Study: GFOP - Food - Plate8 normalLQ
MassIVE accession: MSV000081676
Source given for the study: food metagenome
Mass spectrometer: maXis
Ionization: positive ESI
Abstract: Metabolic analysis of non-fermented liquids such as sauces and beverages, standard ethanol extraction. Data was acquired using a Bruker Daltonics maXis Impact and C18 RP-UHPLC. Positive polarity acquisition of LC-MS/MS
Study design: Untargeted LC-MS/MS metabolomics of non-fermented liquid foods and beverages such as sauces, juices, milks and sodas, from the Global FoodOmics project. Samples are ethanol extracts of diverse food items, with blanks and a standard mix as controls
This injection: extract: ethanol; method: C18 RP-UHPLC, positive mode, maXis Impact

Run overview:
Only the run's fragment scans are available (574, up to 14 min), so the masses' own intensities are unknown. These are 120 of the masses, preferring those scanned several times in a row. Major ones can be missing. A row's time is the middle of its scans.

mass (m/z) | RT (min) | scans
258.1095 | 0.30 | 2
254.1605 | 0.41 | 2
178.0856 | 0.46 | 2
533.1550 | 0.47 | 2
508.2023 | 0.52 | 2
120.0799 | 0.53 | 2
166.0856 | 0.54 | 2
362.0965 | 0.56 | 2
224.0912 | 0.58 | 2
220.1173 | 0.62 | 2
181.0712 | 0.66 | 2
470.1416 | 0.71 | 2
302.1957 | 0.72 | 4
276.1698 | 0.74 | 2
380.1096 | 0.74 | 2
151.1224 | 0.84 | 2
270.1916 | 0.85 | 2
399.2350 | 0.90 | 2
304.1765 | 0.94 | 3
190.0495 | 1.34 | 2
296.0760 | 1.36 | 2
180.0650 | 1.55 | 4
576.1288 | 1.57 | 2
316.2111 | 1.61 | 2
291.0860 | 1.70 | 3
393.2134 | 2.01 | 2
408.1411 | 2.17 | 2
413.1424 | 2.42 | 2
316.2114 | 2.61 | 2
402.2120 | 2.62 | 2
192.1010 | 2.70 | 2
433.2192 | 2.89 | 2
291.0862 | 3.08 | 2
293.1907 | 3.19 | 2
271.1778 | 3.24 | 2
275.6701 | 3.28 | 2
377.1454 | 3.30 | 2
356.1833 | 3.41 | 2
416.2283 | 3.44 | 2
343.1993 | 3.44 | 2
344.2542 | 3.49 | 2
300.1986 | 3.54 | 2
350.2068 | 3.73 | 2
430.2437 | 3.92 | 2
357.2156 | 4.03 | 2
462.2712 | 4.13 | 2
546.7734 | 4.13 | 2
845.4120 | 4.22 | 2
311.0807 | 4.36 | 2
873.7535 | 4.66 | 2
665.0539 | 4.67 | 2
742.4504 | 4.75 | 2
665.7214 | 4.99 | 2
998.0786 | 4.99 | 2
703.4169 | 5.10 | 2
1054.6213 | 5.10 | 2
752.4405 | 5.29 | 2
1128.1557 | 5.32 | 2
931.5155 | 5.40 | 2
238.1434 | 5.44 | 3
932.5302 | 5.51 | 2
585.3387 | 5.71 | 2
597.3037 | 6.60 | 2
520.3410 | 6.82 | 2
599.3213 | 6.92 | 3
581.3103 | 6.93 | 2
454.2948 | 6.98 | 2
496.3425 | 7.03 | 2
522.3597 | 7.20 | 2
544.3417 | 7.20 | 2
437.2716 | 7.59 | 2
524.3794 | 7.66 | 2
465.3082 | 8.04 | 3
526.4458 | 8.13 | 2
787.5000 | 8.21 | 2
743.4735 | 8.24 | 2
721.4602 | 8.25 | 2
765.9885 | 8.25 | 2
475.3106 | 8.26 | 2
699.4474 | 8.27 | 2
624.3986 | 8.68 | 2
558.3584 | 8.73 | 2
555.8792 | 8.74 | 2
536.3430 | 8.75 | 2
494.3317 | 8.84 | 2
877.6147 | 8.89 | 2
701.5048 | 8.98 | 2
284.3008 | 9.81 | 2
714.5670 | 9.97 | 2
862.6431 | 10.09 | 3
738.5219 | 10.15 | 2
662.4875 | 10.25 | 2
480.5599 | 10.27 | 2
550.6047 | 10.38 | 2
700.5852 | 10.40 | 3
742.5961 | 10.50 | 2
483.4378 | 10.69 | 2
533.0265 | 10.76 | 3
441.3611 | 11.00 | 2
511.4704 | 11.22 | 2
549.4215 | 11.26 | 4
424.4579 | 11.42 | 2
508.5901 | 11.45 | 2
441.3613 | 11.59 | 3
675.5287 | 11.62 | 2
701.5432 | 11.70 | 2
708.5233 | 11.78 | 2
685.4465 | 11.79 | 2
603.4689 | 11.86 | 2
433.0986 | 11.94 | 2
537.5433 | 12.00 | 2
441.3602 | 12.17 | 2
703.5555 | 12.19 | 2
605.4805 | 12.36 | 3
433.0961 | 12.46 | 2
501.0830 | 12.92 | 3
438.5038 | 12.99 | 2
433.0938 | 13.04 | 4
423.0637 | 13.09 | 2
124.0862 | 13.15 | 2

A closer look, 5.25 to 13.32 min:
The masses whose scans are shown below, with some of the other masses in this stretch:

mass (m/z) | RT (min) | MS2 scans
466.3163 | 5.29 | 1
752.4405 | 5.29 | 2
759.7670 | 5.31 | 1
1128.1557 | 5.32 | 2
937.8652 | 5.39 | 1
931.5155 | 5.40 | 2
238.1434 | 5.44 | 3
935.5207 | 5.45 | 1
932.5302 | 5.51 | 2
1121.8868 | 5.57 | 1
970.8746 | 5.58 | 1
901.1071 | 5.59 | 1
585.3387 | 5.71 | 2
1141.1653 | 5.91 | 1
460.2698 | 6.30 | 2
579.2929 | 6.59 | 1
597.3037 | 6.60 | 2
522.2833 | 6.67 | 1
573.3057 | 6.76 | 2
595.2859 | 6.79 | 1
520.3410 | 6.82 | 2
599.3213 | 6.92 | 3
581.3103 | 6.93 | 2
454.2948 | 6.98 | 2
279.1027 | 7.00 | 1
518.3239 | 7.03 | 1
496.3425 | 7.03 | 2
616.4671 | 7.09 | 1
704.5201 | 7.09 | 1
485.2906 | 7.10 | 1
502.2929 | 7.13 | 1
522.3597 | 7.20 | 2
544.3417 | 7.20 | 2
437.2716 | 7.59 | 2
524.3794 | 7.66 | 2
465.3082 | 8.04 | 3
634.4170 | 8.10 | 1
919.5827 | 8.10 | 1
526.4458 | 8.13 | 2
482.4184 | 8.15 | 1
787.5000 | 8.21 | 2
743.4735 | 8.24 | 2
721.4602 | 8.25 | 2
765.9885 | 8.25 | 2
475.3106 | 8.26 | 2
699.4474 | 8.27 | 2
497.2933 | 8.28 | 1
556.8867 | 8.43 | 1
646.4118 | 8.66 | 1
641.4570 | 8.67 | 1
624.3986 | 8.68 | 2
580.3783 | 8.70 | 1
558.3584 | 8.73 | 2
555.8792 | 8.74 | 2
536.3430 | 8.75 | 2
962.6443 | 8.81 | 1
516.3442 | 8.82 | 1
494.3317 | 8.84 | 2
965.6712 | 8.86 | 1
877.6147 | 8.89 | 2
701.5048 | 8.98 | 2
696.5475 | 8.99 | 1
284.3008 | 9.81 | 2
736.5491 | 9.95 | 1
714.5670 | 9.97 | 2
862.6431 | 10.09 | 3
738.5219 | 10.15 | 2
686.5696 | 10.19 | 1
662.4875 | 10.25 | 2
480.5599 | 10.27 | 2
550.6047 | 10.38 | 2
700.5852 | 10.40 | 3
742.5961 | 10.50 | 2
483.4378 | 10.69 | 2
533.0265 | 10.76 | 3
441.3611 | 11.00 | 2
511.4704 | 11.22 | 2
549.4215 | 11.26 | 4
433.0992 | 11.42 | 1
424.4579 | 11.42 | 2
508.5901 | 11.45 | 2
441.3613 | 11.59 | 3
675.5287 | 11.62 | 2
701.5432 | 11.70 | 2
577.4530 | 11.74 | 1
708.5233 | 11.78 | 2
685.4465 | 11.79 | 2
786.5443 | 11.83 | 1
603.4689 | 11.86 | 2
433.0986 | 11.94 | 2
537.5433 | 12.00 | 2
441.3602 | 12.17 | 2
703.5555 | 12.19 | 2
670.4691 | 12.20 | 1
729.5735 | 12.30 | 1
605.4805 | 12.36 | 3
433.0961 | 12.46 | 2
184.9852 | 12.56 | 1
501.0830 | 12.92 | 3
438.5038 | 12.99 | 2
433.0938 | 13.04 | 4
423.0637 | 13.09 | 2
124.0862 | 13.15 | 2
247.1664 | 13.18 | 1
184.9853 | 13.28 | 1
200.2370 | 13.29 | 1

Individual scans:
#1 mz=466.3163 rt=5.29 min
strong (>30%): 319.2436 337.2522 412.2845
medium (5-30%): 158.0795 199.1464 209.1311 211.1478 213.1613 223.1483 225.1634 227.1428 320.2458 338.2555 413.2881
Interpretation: [M+H]+ of C26H43NO6, probably glycocholic acid, CC(CCC(=O)NCC(=O)O)C1CCC2C3C(O)CC4CC(O)CCC4(C)C3CC(O)C12C. Class: Steroids and steroid derivatives.
Chance of each structure for C26H43NO6 [M+H]+:
  glycocholic acid, CC(CCC(=O)NCC(=O)O)C1CCC2C3C(O)CC4CC(O)CCC4(C)C3CC(O)C12C (0.87)
  other (0.13)
Assigned peaks:
  158.0795 C7H12NO3+ (*C(C)CCC(=O)NCC(=O)O)
  199.1464 C15H19+
  209.1311 C16H17+
  211.1478 C16H19+
  213.1613 C16H21+
  223.1483 C17H19+
  225.1634 C17H21+
  227.1428 C16H19O+
  337.2522 C24H33O+
  412.2845 C26H38NO3+ loss of 3 H2O

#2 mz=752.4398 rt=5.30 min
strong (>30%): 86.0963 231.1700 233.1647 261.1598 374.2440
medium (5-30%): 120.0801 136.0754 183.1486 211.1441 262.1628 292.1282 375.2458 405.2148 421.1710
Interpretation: By mass alone: 120.0801 C8H10N+, 86.0963 C5H12N+. Often a marker: 120.0801 (phenylalanine immonium), 86.0963 (leucine or isoleucine immonium); isomers are possible. No formula scored well. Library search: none.

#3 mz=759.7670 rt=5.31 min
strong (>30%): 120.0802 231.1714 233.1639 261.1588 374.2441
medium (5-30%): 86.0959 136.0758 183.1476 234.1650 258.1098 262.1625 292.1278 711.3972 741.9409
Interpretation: By mass alone: 136.0758 C8H10NO+, 120.0802 C8H10N+, 86.0959 C5H12N+. Often a marker: 136.0758 (tyrosine immonium), 120.0802 (phenylalanine immonium), 86.0959 (leucine or isoleucine immonium); isomers are possible. Tentative formulas, best first: C50H99N2O2+ 0.18. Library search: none.

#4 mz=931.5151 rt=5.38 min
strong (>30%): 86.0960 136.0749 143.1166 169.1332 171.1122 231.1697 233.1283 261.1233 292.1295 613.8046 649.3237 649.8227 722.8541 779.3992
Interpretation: By mass alone: 86.0960 C5H12N+. Often a marker: 86.0960 (leucine or isoleucine immonium); isomers are possible. No formula scored well. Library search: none.

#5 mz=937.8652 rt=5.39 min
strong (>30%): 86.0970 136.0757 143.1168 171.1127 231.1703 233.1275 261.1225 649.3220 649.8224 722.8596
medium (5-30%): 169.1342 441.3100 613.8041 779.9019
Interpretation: By mass alone: 169.1342 C9H17N2O+, 86.0970 C5H12N+. Often a marker: 86.0970 (leucine or isoleucine immonium); isomers are possible. No formula scored well. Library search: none.

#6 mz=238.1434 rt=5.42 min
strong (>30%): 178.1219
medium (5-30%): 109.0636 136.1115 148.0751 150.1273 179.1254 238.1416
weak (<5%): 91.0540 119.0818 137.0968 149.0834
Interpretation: Ion C13H20NO3+, likely [M+H]+ of C13H19NO3; structure open.
Assigned peaks:
  109.0636 C7H9O+
  136.1115 C9H14N+
  148.0751 C9H10NO+ loss of C4H10O2
  150.1273 C10H16N+ loss of C3H4O3
  178.1219 C11H16NO+ loss of C2H4O2
  238.1416 C13H20NO3+ precursor

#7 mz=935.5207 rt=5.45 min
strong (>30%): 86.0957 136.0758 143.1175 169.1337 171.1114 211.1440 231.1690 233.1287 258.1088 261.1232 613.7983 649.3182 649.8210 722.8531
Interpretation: By mass alone: 169.1337 C9H17N2O+, 136.0758 C8H10NO+, 86.0957 C5H12N+. Often a marker: 136.0758 (tyrosine immonium), 86.0957 (leucine or isoleucine immonium); isomers are possible. No formula scored well. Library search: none.

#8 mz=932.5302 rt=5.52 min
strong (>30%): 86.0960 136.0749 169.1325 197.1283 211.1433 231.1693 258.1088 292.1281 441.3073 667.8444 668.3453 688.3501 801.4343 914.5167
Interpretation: Precursor loses H2O to 914.5167. By mass alone: 86.0960 C5H12N+. Often a marker: 86.0960 (leucine or isoleucine immonium); isomers are possible. No formula scored well. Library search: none.

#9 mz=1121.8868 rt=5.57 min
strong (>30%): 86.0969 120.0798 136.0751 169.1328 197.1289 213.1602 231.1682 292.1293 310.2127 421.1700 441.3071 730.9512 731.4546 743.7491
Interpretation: By mass alone: 120.0798 C8H10N+, 86.0969 C5H12N+. Often a marker: 120.0798 (phenylalanine immonium), 86.0969 (leucine or isoleucine immonium); isomers are possible. No formula scored well. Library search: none.

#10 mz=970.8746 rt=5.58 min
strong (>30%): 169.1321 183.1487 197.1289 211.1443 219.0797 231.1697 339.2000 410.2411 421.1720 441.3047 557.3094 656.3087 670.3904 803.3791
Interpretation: No formula scored well. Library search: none.

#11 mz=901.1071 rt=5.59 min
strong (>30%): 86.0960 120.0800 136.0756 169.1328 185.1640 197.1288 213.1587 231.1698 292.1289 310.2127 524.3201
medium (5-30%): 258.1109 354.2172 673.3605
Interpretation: By mass alone: 120.0800 C8H10N+, 86.0960 C5H12N+. Often a marker: 120.0800 (phenylalanine immonium), 86.0960 (leucine or isoleucine immonium); isomers are possible. No formula scored well. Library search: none.

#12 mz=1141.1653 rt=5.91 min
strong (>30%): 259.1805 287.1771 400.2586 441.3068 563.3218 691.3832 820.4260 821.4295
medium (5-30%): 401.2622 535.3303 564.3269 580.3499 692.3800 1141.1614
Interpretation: Ion formula probably C60H37O24+. Some main peaks are unassigned, so the spectrum may be mixed.

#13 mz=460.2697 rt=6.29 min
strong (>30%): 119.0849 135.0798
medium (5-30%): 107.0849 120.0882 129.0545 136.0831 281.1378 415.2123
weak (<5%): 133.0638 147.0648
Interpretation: By mass alone: 119.0849 C9H11+, 107.0849 C8H11+. No formula scored well. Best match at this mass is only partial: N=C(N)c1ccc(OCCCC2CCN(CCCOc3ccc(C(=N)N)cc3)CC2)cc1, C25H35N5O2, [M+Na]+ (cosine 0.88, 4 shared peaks).

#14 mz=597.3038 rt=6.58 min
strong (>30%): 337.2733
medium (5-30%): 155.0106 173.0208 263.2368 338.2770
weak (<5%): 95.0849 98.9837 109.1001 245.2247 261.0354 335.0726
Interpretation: A weak lead: LPI 18:2, C27H49O12P, [M+H]+.
Assigned peaks:
  98.9837 H4O4P+
  155.0106 C3H8O5P+
  173.0208 C3H10O6P+
  263.2368 C18H31O+
  335.0726 C9H20O11P+
  337.2733 C21H37O3+

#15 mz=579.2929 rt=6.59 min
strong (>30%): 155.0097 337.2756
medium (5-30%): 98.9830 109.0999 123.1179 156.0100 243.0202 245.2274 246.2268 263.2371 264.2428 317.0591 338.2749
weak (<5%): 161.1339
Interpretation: Appears at about the same time as scan 14, and together they fit one molecule, C27H49O12P, as [M+H]+ there and [M+H-H2O]+ here. The ion is then C27H48O11P+.
Assigned peaks:
  98.9830 H4O4P+
  109.0999 C8H13+
  155.0097 C3H8O5P+
  263.2371 C18H31O+

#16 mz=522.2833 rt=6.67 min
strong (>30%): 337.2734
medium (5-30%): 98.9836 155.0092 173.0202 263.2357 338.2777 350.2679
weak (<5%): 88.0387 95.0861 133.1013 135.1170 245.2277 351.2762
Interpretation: The ion is C24H45NO9P+.
Assigned peaks:
  98.9836 H4O4P+
  135.1170 C10H15+
  155.0092 C3H8O5P+
  173.0202 C3H10O6P+
  263.2357 C18H31O+
  337.2734 C21H37O3+
  350.2679 C21H36NO3+

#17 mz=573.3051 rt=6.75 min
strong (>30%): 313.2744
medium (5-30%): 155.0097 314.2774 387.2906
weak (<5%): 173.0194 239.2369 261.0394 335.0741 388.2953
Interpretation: Probably LPI 16:0, C25H49O12P, as [M+H]+.
Assigned peaks:
  155.0097 C3H8O5P+
  239.2369 C16H31O+
  313.2744 C19H37O3+

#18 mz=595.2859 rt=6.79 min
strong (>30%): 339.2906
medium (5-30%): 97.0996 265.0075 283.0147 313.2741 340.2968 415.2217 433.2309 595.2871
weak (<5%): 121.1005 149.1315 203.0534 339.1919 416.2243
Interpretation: Elutes with scan 17, and the two masses fit one molecule, C25H49O12P, as [M+H]+ there and [M+Na]+ here. Probably LPI 16:0, C25H49O12P, as [M+Na]+. A better scan would help confirm this.
Assigned peaks:
  97.0996 C7H13+
  121.1005 C9H13+
  149.1315 C11H17+
  265.0075 C6H11NaO8P+
  313.2741 C19H37O3+
  339.2906 C21H39O3+
  415.2217 C19H37NaO6P+
  433.2309 C19H39NaO7P+
  595.2871 C25H49NaO12P+ precursor

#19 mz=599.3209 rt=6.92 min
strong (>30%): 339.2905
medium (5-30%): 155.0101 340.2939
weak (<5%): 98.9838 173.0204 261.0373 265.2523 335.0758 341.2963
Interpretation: Ion C27H52O12P+, likely [M+H]+ of C27H51O12P; structure open.
Assigned peaks:
  155.0101 C3H8O5P+
  265.2523 C18H33O+
  339.2905 C21H39O3+

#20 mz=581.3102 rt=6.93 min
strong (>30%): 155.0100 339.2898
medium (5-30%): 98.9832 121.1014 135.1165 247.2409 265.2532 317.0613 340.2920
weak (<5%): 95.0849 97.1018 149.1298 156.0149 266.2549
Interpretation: Elutes with scan 19, and together they fit one molecule, C27H51O12P, as [M+H]+ there and [M+H-H2O]+ here. A weak lead: LPI 18:1, C27H51O12P, [M+H-H2O]+.
Assigned peaks:
  97.1018 C7H13+
  98.9832 H4O4P+
  121.1014 C9H13+
  135.1165 C10H15+
  155.0100 C3H8O5P+
  247.2409 C18H31+
  265.2532 C18H33O+
  317.0613 C9H18O10P+
  339.2898 C21H39O3+

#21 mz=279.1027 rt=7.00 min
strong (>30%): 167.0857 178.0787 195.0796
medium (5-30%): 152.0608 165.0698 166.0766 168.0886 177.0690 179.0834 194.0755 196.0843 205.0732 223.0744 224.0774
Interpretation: The ion is C18H15O3+.
Chance of each structure for C18H14O3 [M+H]+:
  2-ethoxy-3-phenylnaphthalene-1,4-dione, CCOC1=C(c2ccccc2)C(=O)c2ccccc2C1=O (0.29)
  other (0.71)
Assigned peaks:
  152.0608 C12H8+•
  165.0698 C13H9+
  167.0857 C13H11+
  177.0690 C14H9+
  179.0834 C14H11+
  195.0796 C14H11O+ loss of C4H4O2
  223.0744 C15H11O2+ loss of C3H4O

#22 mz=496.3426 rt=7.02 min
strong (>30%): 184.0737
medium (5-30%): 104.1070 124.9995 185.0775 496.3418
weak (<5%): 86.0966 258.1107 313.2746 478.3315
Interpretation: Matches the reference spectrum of LPC 16:0: C24H51NO7P, ion [M]+.
Assigned peaks:
  86.0966 C5H12N+
  104.1070 C5H14NO+
  124.9995 C2H6O4P+
  496.3418 C24H51NO7P+ precursor

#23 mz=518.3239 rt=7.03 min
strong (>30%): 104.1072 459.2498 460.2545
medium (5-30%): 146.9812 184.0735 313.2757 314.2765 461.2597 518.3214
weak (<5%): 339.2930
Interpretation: [M+Na]+ of LPC 16:0, C24H50NO7P.
Assigned peaks:
  104.1072 C5H14NO+
  146.9812 C2H5NaO4P+
  313.2757 C22H35N+•
  459.2498 C21H41NaO7P+ loss of C3H9N
  518.3214 C24H50NNaO7P+ precursor

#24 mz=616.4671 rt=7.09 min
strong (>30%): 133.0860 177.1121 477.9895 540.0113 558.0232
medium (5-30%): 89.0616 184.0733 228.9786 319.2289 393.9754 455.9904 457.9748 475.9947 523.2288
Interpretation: By mass alone: 133.0860 C6H13O3+. Often a marker: 133.0860 (polyethylene glycol unit); isomers are possible. No formula scored well. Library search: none.

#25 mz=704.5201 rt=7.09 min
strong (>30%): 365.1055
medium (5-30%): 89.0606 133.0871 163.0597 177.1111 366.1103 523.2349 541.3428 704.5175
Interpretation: Ion formula probably C38H75NO8P+. This spectrum alone may not be enough to confirm it.

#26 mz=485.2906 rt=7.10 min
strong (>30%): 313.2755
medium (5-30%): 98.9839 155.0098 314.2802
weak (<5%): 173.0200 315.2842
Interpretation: [M+H]+ of LPG 16:0, C22H45O9P; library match, given at the level the spectrum supports.
Assigned peaks:
  155.0098 C3H8O5P+
  173.0200 C3H10O6P+

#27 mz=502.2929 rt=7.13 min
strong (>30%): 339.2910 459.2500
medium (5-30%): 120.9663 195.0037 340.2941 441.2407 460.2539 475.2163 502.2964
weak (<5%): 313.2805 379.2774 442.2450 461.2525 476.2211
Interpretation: [M+Na]+ of LPE 18:1, C23H46NO7P; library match, given at the level the spectrum supports.
Assigned peaks:
  379.2774 C21H40NaO4+
  459.2500 C21H41NaO7P+ loss of C2H5N

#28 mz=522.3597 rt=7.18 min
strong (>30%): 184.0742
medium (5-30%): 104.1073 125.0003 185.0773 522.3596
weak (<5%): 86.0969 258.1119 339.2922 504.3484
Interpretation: The ion is C26H53NO7P+. Class: Glycerophospholipids.
Assigned peaks:
  104.1073 C5H14NO+
  125.0003 C2H6O4P+

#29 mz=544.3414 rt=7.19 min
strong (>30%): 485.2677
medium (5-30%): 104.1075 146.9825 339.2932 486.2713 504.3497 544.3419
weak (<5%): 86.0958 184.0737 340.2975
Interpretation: The ion is C26H52NNaO7P+.

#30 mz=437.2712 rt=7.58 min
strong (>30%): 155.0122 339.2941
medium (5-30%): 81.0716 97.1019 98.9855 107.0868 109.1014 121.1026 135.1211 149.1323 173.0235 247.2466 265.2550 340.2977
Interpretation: Precursor loses H3PO4 to 339.2941. By mass alone: 149.1323 C11H17+, 109.1014 C8H13+, 97.1019 C7H13+. No formula scored well. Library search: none.

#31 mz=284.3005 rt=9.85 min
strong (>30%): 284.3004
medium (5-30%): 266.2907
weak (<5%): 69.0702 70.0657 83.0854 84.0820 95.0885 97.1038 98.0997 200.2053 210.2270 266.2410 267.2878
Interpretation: By mass alone: 83.0854 C6H11+, 70.0657 C4H8N+, 69.0702 C5H9+. Often a marker: 70.0657 (proline immonium); isomers are possible. No formula scored well. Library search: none.

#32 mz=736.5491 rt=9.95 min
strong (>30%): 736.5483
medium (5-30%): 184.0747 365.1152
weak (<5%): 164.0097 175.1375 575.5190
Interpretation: Ion formula probably C39H79NO9P+.

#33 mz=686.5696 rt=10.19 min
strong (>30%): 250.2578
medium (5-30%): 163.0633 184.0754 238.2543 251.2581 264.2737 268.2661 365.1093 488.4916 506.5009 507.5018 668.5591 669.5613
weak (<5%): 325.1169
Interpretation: Precursor loses H2O to 668.5591, C6H12O6 to 506.5009. No formula scored well. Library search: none.

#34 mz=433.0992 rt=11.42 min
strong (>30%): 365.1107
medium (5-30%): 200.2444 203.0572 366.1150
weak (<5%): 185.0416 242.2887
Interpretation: Tentative formulas, best first: C14H23N2NaO10P+ 0.09. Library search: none.

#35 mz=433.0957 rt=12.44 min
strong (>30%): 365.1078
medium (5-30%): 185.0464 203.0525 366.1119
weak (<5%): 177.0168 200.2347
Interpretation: Tentative formulas, best first: C22H17N4O4S+ 0.08. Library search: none.

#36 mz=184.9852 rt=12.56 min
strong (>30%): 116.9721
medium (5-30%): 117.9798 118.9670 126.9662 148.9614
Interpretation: Likely inorganic or metal-containing ion.

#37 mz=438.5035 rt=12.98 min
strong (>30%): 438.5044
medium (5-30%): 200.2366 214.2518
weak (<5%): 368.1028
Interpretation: The ion is C30H64N+. Class: Organonitrogen compounds.
Assigned peaks:
  200.2366 C13H30N+
  214.2518 C14H32N+
  438.5044 C30H64N+ precursor

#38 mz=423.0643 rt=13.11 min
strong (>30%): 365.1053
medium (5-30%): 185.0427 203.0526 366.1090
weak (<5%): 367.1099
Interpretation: Tentative formulas, best first: C14H21ClNaO11+ 0.09. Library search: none.

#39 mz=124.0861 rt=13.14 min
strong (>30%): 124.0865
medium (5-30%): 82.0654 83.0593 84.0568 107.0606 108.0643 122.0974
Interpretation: The ion is C6H10N3+. Class: Diazines.
Assigned peaks:
  82.0654 C5H8N+ loss of CH2N2
  83.0593 C4H7N2+ loss of C2H3N
  107.0606 C6H7N2+ loss of NH3
  124.0865 C6H10N3+ precursor

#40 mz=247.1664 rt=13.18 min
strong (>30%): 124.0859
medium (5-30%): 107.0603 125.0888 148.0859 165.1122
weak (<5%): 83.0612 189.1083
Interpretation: Ion formula probably C12H19N6+.
Assigned peaks:
  107.0603 C6H7N2+
  124.0859 C6H10N3+
  148.0859 C8H10N3+ loss of C4H9N3
  165.1122 C8H13N4+ loss of C4H6N2

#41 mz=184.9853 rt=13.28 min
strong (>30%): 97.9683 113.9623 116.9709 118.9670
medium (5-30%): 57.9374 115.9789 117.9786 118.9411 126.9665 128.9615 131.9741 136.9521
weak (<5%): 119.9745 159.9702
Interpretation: Likely inorganic or metal-containing ion.

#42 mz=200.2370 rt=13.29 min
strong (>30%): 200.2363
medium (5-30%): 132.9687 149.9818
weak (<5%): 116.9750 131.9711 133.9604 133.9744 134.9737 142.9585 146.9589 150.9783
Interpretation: Ion formula probably C13H30N+.

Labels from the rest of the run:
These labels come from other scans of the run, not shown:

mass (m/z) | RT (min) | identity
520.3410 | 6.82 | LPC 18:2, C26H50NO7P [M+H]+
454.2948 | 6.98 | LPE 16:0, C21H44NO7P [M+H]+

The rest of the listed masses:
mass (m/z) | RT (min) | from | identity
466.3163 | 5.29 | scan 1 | likely glycocholic acid, C26H43NO6 [M+H]+
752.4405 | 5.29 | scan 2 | unknown
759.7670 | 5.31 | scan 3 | unknown
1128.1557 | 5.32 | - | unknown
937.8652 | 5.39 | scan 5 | unknown
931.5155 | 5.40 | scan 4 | unknown
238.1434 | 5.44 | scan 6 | probably C13H19NO3 [M+H]+
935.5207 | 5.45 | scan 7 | unknown
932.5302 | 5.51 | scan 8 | unknown
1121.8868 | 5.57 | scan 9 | unknown
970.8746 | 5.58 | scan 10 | unknown
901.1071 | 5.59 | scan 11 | unknown
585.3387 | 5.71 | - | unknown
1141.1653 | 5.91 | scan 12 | tentatively C60H37O24+ (the spectrum may be mixed)
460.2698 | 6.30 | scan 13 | unknown
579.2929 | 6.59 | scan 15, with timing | probably [M+H-H2O]+ of the molecule that gives 597.3037 (tentatively LPI 18:2)
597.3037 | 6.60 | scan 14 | tentatively LPI 18:2, C27H49O12P [M+H]+
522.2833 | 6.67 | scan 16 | C24H45NO9P+
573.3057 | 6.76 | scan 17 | likely LPI 16:0, C25H49O12P [M+H]+
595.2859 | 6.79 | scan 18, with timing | probably [M+Na]+ of the molecule that gives 573.3057 (likely LPI 16:0)
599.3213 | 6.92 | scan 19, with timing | probably [M+H]+ of the molecule that gives 581.3103 (tentatively LPI 18:1)
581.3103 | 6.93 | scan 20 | tentatively LPI 18:1, C27H51O12P [M+H-H2O]+
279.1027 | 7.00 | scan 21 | C18H15O3+
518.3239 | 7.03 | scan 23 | LPC 16:0, C24H50NO7P [M+Na]+
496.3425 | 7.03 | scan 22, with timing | putatively LPC 16:0, C24H51NO7P [M]+, though it may just be [M+H]+ of the molecule that gives 518.3239 (LPC 16:0)
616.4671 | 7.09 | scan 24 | unknown
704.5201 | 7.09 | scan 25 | tentatively C38H75NO8P+
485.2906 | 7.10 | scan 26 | putatively LPG 16:0, C22H45O9P [M+H]+
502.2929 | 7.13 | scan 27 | putatively LPE 18:1, C23H46NO7P [M+Na]+
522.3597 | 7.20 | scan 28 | C26H53NO7P+
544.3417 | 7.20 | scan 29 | probably C26H52NNaO7P+
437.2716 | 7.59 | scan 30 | unknown
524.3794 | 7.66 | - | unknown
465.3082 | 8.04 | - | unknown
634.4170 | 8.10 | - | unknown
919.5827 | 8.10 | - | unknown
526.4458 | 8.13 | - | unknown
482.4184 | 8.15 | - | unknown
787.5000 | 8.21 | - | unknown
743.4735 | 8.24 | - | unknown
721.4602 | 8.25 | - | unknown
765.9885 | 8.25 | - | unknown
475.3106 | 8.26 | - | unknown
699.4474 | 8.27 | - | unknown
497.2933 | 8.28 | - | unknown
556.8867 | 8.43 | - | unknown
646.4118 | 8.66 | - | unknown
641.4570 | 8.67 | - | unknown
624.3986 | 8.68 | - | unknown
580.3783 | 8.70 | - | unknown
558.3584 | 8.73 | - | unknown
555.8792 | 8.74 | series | probably an ethoxylated polymer, in a series with steps of C2H4O
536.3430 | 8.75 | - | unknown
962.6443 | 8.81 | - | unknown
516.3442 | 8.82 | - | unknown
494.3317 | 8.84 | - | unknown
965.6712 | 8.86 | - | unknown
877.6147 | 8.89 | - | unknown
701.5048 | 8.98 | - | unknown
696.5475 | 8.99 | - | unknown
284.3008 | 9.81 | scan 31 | unknown
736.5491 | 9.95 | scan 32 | tentatively C39H79NO9P+
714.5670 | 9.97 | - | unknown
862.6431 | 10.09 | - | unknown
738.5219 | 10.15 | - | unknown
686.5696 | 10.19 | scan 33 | unknown
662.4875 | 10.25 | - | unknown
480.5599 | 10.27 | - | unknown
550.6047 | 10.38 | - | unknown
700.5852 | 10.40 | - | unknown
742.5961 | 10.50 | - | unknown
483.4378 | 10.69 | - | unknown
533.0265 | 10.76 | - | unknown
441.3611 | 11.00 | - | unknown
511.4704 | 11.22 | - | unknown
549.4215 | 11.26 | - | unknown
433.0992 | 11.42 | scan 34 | unknown
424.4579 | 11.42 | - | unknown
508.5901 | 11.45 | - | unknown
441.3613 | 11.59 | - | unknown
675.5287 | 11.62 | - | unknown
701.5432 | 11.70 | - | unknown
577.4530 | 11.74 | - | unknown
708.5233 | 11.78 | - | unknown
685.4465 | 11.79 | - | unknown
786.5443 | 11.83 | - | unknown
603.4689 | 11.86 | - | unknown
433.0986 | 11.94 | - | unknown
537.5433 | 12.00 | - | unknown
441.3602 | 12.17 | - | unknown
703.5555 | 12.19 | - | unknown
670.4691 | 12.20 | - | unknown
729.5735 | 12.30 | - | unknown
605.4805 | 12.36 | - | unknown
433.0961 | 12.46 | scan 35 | unknown
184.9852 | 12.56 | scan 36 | probably an inorganic or metal-containing ion
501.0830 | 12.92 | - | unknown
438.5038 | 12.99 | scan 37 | C30H64N+
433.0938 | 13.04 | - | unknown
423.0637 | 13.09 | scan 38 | unknown
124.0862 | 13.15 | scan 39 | C6H10N3+
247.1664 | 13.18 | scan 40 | tentatively C12H19N6+
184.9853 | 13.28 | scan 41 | probably an inorganic or metal-containing ion
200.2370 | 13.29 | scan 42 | tentatively C13H30N+

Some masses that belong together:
- At 6.60 min, 2 masses probably come from one molecule, tentatively LPI 18:2 (C27H49O12P): 597.3037 [M+H]+ and 579.2929 [M+H-H2O]+.
- At 6.76 min, 2 masses probably come from one molecule, likely LPI 16:0 (C25H49O12P): 573.3057 [M+H]+ and 595.2859 [M+Na]+.
- At 6.93 min, 2 masses probably come from one molecule, tentatively LPI 18:1 (C27H51O12P): 581.3103 [M+H-H2O]+ and 599.3213 [M+H]+.